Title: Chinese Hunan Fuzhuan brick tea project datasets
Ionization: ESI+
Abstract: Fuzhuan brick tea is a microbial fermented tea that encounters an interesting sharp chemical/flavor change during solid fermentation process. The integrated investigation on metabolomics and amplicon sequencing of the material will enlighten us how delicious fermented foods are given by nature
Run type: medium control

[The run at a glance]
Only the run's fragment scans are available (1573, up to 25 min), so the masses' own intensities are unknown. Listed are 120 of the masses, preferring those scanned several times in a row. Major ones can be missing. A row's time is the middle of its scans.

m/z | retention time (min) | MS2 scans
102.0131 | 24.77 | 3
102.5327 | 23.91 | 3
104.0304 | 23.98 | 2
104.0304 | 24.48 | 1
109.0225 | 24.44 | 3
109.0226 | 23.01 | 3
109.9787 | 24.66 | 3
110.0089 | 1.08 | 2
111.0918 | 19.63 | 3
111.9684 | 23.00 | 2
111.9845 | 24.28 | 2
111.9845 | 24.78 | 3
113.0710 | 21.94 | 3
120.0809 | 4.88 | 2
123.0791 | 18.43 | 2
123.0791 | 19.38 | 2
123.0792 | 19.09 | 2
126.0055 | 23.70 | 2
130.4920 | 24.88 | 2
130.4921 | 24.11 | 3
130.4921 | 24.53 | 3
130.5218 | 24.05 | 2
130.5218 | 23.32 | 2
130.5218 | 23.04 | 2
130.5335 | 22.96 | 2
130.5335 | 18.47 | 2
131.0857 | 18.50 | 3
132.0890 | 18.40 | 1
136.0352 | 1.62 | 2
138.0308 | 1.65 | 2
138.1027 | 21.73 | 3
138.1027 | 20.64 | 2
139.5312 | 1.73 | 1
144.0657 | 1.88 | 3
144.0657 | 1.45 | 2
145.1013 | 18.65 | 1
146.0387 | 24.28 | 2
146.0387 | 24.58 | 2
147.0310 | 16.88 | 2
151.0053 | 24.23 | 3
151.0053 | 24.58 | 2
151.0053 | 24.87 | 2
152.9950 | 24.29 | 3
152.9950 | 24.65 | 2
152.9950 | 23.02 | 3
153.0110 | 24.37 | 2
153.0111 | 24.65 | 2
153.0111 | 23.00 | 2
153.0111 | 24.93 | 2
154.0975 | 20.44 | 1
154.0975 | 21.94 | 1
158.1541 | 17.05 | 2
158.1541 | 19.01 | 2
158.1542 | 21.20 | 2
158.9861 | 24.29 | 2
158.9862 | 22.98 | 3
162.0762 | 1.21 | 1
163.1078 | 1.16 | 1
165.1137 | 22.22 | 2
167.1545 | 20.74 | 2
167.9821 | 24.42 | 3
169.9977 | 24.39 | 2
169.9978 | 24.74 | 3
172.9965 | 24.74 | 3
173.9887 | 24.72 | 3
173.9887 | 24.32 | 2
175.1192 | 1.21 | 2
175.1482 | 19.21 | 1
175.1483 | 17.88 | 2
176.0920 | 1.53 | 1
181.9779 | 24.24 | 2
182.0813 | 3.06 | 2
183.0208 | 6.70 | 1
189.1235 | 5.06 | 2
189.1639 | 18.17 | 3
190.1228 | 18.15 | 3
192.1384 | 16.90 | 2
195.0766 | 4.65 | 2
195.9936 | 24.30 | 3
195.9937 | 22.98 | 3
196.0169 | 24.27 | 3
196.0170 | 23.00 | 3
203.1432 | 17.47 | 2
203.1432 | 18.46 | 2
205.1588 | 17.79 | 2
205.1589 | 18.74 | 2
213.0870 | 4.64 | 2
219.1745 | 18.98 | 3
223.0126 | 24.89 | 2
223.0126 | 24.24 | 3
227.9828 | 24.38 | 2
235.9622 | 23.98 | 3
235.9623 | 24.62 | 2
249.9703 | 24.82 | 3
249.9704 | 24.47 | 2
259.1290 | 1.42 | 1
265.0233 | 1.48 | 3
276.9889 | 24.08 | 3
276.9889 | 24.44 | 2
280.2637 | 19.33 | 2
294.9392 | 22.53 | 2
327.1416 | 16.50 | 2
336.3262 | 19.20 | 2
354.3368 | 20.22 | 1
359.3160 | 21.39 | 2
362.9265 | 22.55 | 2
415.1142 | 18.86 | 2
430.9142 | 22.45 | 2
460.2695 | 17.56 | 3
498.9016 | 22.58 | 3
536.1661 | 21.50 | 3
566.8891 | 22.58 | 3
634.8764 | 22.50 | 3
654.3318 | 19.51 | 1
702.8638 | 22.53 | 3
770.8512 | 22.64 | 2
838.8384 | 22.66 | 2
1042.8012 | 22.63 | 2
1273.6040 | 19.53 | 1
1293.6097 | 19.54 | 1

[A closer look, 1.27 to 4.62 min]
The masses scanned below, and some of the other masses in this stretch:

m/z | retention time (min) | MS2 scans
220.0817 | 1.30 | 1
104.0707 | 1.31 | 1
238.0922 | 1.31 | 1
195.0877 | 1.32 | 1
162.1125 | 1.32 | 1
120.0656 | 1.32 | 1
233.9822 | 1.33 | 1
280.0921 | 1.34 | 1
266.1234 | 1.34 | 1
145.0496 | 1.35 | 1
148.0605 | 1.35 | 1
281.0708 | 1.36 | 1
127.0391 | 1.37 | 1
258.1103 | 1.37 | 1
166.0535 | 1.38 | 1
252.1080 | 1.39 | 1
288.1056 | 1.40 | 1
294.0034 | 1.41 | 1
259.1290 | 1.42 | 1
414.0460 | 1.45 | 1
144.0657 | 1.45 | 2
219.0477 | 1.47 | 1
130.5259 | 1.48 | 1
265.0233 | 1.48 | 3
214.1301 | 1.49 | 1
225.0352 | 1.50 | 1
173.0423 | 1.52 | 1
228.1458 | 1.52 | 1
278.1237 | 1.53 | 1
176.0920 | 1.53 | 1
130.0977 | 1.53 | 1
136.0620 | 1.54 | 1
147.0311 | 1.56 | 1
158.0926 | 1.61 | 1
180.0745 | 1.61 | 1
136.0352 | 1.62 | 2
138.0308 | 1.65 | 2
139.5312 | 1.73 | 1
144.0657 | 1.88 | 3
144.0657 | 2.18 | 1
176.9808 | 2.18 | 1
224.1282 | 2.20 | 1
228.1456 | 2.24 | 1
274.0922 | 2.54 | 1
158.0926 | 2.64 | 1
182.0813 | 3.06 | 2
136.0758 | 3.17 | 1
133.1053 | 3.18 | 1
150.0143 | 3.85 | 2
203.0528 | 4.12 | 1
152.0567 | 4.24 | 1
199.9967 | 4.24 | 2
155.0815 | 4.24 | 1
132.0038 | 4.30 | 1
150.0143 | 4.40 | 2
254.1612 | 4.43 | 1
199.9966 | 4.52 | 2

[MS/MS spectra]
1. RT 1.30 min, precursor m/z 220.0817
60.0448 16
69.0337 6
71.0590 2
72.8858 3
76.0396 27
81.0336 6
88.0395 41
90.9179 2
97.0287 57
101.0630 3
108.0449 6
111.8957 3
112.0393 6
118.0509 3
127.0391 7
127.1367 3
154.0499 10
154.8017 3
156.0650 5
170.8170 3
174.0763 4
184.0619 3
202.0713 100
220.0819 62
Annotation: Composition C8H14NO6+; not identified further. Estimated probability 1.00. Likely class: Carboxylic acids and derivatives.
Annotated peaks: 220.0819 = C8H14NO6+ (precursor); 202.0713 = C8H12NO5+ (H2O lost); 174.0763 = C7H12NO4+ (CH2O2 lost); 156.0650 = C7H10NO3+ (CH2O2 + H2O lost); 154.0499 = C7H8NO3+; 127.0391 = C6H7O3+ (C2H7NO3 lost); 112.0393 = C5H6NO2+; 108.0449 = C6H6NO+; 97.0287 = C5H5O2+; 88.0395 = C3H6NO2+; 81.0336 = C5H5O+; 76.0396 = C2H6NO2+; 69.0337 = C4H5O+; 60.0448 = C2H6NO+

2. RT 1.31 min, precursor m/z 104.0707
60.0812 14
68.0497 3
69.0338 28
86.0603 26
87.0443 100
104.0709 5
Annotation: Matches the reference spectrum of gamma-Aminobutyric acid. Formula C4H9NO2, ion [M+H]+, structure NCCCC(=O)O. Alternative with the same formula: 3-aminoisobutanoic acid (CC(CN)C(=O)O). Belongs to Carboxylic acids and derivatives.
Annotated peaks: 104.0709 = C4H10NO2+ (precursor); 87.0443 = C4H7O2+ (NH3 lost); 86.0603 = C4H8NO+ (H2O lost); 69.0338 = C4H5O+ (H2O + NH3 lost); 68.0497 = C4H6N+ (2 H2O lost); 60.0812 = C3H10N+ (CO2 lost)

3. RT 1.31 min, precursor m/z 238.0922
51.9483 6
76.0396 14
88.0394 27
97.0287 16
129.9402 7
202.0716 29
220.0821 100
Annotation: Likely formula C8H15NO7 ([M+H]+, ion C8H16NO7+). Estimated probability 0.99. Likely class: Carboxylic acids and derivatives.
Ranked candidates for C8H15NO7 [M+H]+: N-(1-deoxy-fructopyranos-1-yl)glycine betaine, O=C(O)CNCC1(O)OCC(O)C(O)C1O (0.06); Fructosyl-glycine, O=C(O)CNCC(=O)C(O)C(O)C(O)CO (0.05); NCC(=O)OCC(O)C(O)C(O)C(O)C=O (0.04); not listed (0.85)
Annotated peaks: 220.0821 = C8H14NO6+ (H2O lost); 202.0716 = C8H12NO5+ (2 H2O lost); 97.0287 = C5H5O2+; 88.0394 = C3H6NO2+; 76.0396 = C2H6NO2+

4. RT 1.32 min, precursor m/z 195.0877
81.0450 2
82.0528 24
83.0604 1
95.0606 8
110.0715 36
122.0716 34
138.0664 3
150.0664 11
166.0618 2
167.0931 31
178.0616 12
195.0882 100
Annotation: Composition C8H11N4O2+; not identified further. Estimated probability 1.00. Likely class: Carboxylic acids and derivatives.
Annotated peaks: 195.0882 = C8H11N4O2+ (precursor); 178.0616 = C8H8N3O2+ (NH3 lost); 167.0931 = C7H11N4O+ (CO lost); 166.0618 = C7H8N3O2+ (CH3N lost); 150.0664 = C7H8N3O+ (CH3NO lost); 138.0664 = C6H8N3O+ (C2H3NO lost); 122.0716 = C6H8N3+ (C2H3NO2 lost); 110.0715 = C5H8N3+ (C3H3NO2 lost); 95.0606 = C5H7N2+; 81.0450 = C4H5N2+

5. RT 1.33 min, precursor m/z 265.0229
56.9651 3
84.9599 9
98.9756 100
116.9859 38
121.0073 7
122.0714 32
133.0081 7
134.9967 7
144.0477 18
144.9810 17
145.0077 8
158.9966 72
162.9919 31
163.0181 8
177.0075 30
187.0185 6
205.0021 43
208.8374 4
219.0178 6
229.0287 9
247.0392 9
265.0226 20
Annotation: Probably not a sample metabolite as such: calcium adduct ion, CaC7H13O8+. Estimated probability 0.92.

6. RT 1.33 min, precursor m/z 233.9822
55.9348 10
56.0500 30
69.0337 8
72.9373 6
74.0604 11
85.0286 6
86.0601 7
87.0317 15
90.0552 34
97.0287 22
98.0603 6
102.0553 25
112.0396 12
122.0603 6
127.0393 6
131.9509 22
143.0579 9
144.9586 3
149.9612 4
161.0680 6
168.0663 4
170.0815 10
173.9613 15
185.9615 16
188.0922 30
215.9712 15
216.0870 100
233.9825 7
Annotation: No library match. No formula scored well. Neutral losses: H2O to 215.9712, C2H4O2 to 173.9613. By mass alone: 97.0287 C5H5O2+.

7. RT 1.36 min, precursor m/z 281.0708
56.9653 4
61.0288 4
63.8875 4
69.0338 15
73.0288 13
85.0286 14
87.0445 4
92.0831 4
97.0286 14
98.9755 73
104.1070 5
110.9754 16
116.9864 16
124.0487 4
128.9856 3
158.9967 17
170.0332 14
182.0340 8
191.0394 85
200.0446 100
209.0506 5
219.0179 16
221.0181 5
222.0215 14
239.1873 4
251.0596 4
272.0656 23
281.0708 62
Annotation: Probably not a sample metabolite as such: calcium adduct ion, CaC9H20NO4Cl+. Estimated probability 0.52.

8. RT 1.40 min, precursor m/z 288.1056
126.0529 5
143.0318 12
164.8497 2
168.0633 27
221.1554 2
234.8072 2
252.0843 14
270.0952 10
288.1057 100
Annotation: Likely formula C10H19NO7 ([M+Na]+, ion C10H19NNaO7+). Estimated probability 0.77.
Annotated peaks: 288.1057 = C10H19NNaO7+ (precursor); 270.0952 = C10H17NNaO6+ (H2O lost); 168.0633 = C6H11NNaO3+; 143.0318 = C4H8NaO4+; 126.0529 = C4H9NNaO2+

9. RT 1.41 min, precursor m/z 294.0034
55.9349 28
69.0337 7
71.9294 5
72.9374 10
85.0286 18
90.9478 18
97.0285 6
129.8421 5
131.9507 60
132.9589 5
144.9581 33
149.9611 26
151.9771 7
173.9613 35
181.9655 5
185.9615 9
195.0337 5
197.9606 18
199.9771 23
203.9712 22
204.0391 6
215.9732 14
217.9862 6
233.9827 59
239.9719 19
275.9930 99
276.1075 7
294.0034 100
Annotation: Likely inorganic or metal-containing ion. Estimated probability 0.80.

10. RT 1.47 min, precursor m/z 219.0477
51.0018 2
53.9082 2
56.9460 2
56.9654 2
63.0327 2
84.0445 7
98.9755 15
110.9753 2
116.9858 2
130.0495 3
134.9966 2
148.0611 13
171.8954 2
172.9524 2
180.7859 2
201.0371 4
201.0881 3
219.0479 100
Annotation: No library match. No formula scored well. Neutral losses: H2O to 201.0371. By mass alone: 84.0445 C4H6NO+. Commonly read as 84.0445 (glutamate or glutamine fragment), though other structures fit.

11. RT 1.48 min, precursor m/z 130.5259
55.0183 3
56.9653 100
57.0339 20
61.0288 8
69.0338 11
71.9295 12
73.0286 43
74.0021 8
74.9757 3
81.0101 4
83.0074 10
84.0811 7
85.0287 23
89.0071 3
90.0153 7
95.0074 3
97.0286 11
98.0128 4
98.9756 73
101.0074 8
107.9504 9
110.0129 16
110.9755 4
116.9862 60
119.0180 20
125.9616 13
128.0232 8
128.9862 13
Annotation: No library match. No formula scored well.

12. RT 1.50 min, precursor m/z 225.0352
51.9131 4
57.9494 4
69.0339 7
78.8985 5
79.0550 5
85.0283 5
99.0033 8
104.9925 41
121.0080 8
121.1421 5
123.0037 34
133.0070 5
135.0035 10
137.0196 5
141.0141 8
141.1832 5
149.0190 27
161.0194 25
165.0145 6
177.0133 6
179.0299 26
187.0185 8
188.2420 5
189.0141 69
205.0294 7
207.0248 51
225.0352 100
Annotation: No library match. No formula scored well. Neutral losses: H2O to 207.0248, 2 H2O to 189.0141, CH2O2 to 179.0299, CH2O2 + H2O to 161.0194. By mass alone: 85.0283 C4H5O2+, 69.0339 C4H5O+.

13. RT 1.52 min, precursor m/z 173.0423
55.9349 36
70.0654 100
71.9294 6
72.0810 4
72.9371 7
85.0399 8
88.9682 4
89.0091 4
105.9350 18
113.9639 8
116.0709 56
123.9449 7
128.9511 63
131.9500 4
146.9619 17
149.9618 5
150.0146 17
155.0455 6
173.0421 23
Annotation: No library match. No formula scored well.

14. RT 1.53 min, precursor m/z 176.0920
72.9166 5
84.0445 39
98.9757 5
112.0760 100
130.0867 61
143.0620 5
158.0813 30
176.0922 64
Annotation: [M+H]+ of C7H13NO4; best candidate, uncertain: 2-(ethylamino)pentanedioic acid, CCNC(CCC(=O)O)C(=O)O. Estimated probability 0.54. Likely class: Carboxylic acids and derivatives.
Ranked candidates for C7H13NO4 [M+H]+: 2-(ethylamino)pentanedioic acid, CCNC(CCC(=O)O)C(=O)O (0.54); not listed (0.46)
Annotated peaks: 176.0922 = C7H14NO4+ (precursor); 158.0813 = C7H12NO3+ (H2O lost); 130.0867 = C6H12NO2+ (CH2O2 lost); 112.0760 = C6H10NO+ (CH2O2 + H2O lost); 84.0445 = C4H6NO+ (C3H8O3 lost)

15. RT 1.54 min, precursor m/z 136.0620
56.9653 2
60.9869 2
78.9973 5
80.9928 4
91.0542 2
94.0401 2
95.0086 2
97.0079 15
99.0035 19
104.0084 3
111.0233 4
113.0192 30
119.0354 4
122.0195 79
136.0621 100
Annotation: Composition C5H6N5+; not identified further. Much of the strong signal is not assigned to this ion.

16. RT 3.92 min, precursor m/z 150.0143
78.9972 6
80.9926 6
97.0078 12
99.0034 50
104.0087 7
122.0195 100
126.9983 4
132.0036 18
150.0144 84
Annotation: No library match. No formula scored well. Neutral losses: H2O to 132.0036, CO to 122.0195.

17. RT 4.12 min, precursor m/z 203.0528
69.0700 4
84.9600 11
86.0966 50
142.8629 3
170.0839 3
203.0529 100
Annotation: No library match. No formula scored well.

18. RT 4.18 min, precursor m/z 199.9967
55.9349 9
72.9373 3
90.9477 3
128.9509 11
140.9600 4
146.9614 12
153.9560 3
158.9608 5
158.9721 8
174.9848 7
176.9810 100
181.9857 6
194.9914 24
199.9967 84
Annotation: Likely inorganic or metal-containing ion. Estimated probability 0.80.

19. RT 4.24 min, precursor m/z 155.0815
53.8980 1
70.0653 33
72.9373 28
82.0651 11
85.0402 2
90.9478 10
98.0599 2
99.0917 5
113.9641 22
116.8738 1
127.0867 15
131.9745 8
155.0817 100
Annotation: Likely Cyclo-prolylglycine, O=C1NCC(=O)N2CCCC12 or a close isomer (C7H10N2O2, [M+H]+).

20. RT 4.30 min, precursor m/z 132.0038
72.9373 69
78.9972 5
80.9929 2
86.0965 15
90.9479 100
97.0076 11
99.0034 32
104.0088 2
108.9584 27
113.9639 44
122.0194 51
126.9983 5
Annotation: Likely inorganic or metal-containing ion. A better scan would help confirm this. Estimated probability 0.78.

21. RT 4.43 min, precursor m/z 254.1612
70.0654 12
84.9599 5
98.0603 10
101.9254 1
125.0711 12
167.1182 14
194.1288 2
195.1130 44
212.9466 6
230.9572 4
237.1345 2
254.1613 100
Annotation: [M+H]+ of C11H19N5O2; a weak lead is Verpacamide A, NC(N)=NCCCC1NC(=O)C2CCCN2C1=O or something close to it. Estimated probability 0.65. Likely class: Carboxylic acids and derivatives.
Annotated peaks: 254.1613 = C11H20N5O2+ (precursor); 237.1345 = C11H17N4O2+ (NH3 lost); 195.1130 = C10H15N2O2+ (CH5N3 lost); 194.1288 = C10H16N3O+ (CH4N2O lost); 167.1182 = C9H15N2O+ (C2H5N3O lost); 125.0711 = C6H9N2O+; 98.0603 = C5H8NO+; 70.0654 = C4H8N+

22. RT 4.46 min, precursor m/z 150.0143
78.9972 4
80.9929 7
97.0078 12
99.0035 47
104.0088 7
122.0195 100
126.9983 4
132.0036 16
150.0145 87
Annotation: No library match. No formula scored well. Neutral losses: H2O to 132.0036, CO to 122.0195.

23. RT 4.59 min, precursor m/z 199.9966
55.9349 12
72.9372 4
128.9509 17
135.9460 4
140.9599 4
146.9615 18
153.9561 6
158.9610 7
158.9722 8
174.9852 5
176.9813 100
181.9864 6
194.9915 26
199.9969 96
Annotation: Likely inorganic or metal-containing ion. Estimated probability 0.80.

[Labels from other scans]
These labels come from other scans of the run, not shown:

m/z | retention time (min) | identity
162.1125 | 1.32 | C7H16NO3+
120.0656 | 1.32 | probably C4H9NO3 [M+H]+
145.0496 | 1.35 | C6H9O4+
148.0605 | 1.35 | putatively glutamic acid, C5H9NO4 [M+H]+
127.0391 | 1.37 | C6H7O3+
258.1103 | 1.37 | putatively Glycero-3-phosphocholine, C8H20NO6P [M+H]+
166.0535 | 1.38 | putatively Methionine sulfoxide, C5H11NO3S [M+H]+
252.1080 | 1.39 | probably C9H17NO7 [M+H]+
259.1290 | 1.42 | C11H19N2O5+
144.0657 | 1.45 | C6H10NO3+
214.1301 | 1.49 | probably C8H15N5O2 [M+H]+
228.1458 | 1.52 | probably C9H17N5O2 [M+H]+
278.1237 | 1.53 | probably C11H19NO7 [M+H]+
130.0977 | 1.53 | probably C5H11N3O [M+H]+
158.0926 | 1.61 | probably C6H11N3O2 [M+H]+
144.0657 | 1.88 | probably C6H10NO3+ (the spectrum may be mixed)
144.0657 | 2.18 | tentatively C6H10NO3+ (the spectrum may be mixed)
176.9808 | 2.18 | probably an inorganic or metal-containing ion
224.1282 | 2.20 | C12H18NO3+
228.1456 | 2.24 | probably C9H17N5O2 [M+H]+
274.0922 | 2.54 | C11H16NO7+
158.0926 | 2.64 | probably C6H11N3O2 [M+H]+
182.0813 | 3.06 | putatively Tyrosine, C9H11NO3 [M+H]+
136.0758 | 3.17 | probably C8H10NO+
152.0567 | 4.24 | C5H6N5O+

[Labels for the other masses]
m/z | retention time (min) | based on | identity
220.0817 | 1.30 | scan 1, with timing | probably [M+H-H2O]+ of the molecule that gives 238.0922 (C8H15NO7)
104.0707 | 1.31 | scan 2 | putatively gamma-Aminobutyric acid or an isomer, C4H9NO2 [M+H]+
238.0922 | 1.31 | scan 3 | probably C8H15NO7 [M+H]+
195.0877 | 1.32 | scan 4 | C8H11N4O2+
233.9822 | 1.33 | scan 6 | unknown
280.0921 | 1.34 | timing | probably [M+Na]+ of the molecule that gives 258.1103 (putatively Glycero-3-phosphocholine)
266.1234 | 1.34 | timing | probably [M+H]+ of the molecule that gives 288.1056 (C10H19NO7)
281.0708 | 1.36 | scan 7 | probably a calcium adduct ion
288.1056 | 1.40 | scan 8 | probably C10H19NO7 [M+Na]+
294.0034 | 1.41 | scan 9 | probably an inorganic or metal-containing ion
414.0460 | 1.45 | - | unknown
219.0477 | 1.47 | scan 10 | unknown
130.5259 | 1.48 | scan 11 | unknown
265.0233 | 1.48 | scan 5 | probably a calcium adduct ion
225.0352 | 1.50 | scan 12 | unknown
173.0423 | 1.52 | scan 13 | unknown
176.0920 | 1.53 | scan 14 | tentatively 2-(ethylamino)pentanedioic acid, C7H13NO4 [M+H]+
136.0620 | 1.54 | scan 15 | probably C5H6N5+ (the spectrum may be mixed)
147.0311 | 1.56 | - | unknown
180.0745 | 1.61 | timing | probably [M+Na]+ of the molecule that gives 158.0926 (C6H11N3O2)
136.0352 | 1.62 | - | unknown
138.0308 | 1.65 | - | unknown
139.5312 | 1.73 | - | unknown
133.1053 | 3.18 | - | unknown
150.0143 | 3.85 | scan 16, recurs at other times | unknown (perhaps background, or a peak's tail)
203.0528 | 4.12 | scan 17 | unknown
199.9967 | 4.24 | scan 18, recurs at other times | probably an inorganic or metal-containing ion (perhaps background, or a peak's tail)
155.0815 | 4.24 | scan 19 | likely Cyclo-prolylglycine or an isomer, C7H10N2O2 [M+H]+
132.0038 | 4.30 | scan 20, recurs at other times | probably an inorganic or metal-containing ion (perhaps background, or a peak's tail)
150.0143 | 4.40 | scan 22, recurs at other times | unknown (perhaps background, or a peak's tail)
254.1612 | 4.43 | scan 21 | tentatively Verpacamide A or an isomer, C11H19N5O2 [M+H]+
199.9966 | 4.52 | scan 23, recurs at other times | probably an inorganic or metal-containing ion (perhaps background, or a peak's tail)

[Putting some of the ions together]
- At 1.31 min, 2 masses probably come from one molecule, C8H15NO7: 238.0922 [M+H]+ and 220.0817 [M+H-H2O]+.
- At 1.37 min, 2 masses probably come from one molecule, putatively Glycero-3-phosphocholine (C8H20NO6P): 258.1103 [M+H]+ and 280.0921 [M+Na]+.
- At 1.40 min, 2 masses probably come from one molecule, C10H19NO7: 288.1056 [M+Na]+ and 266.1234 [M+H]+.
- At 1.61 min, 2 masses probably come from one molecule, C6H11N3O2: 158.0926 [M+H]+ and 180.0745 [M+Na]+.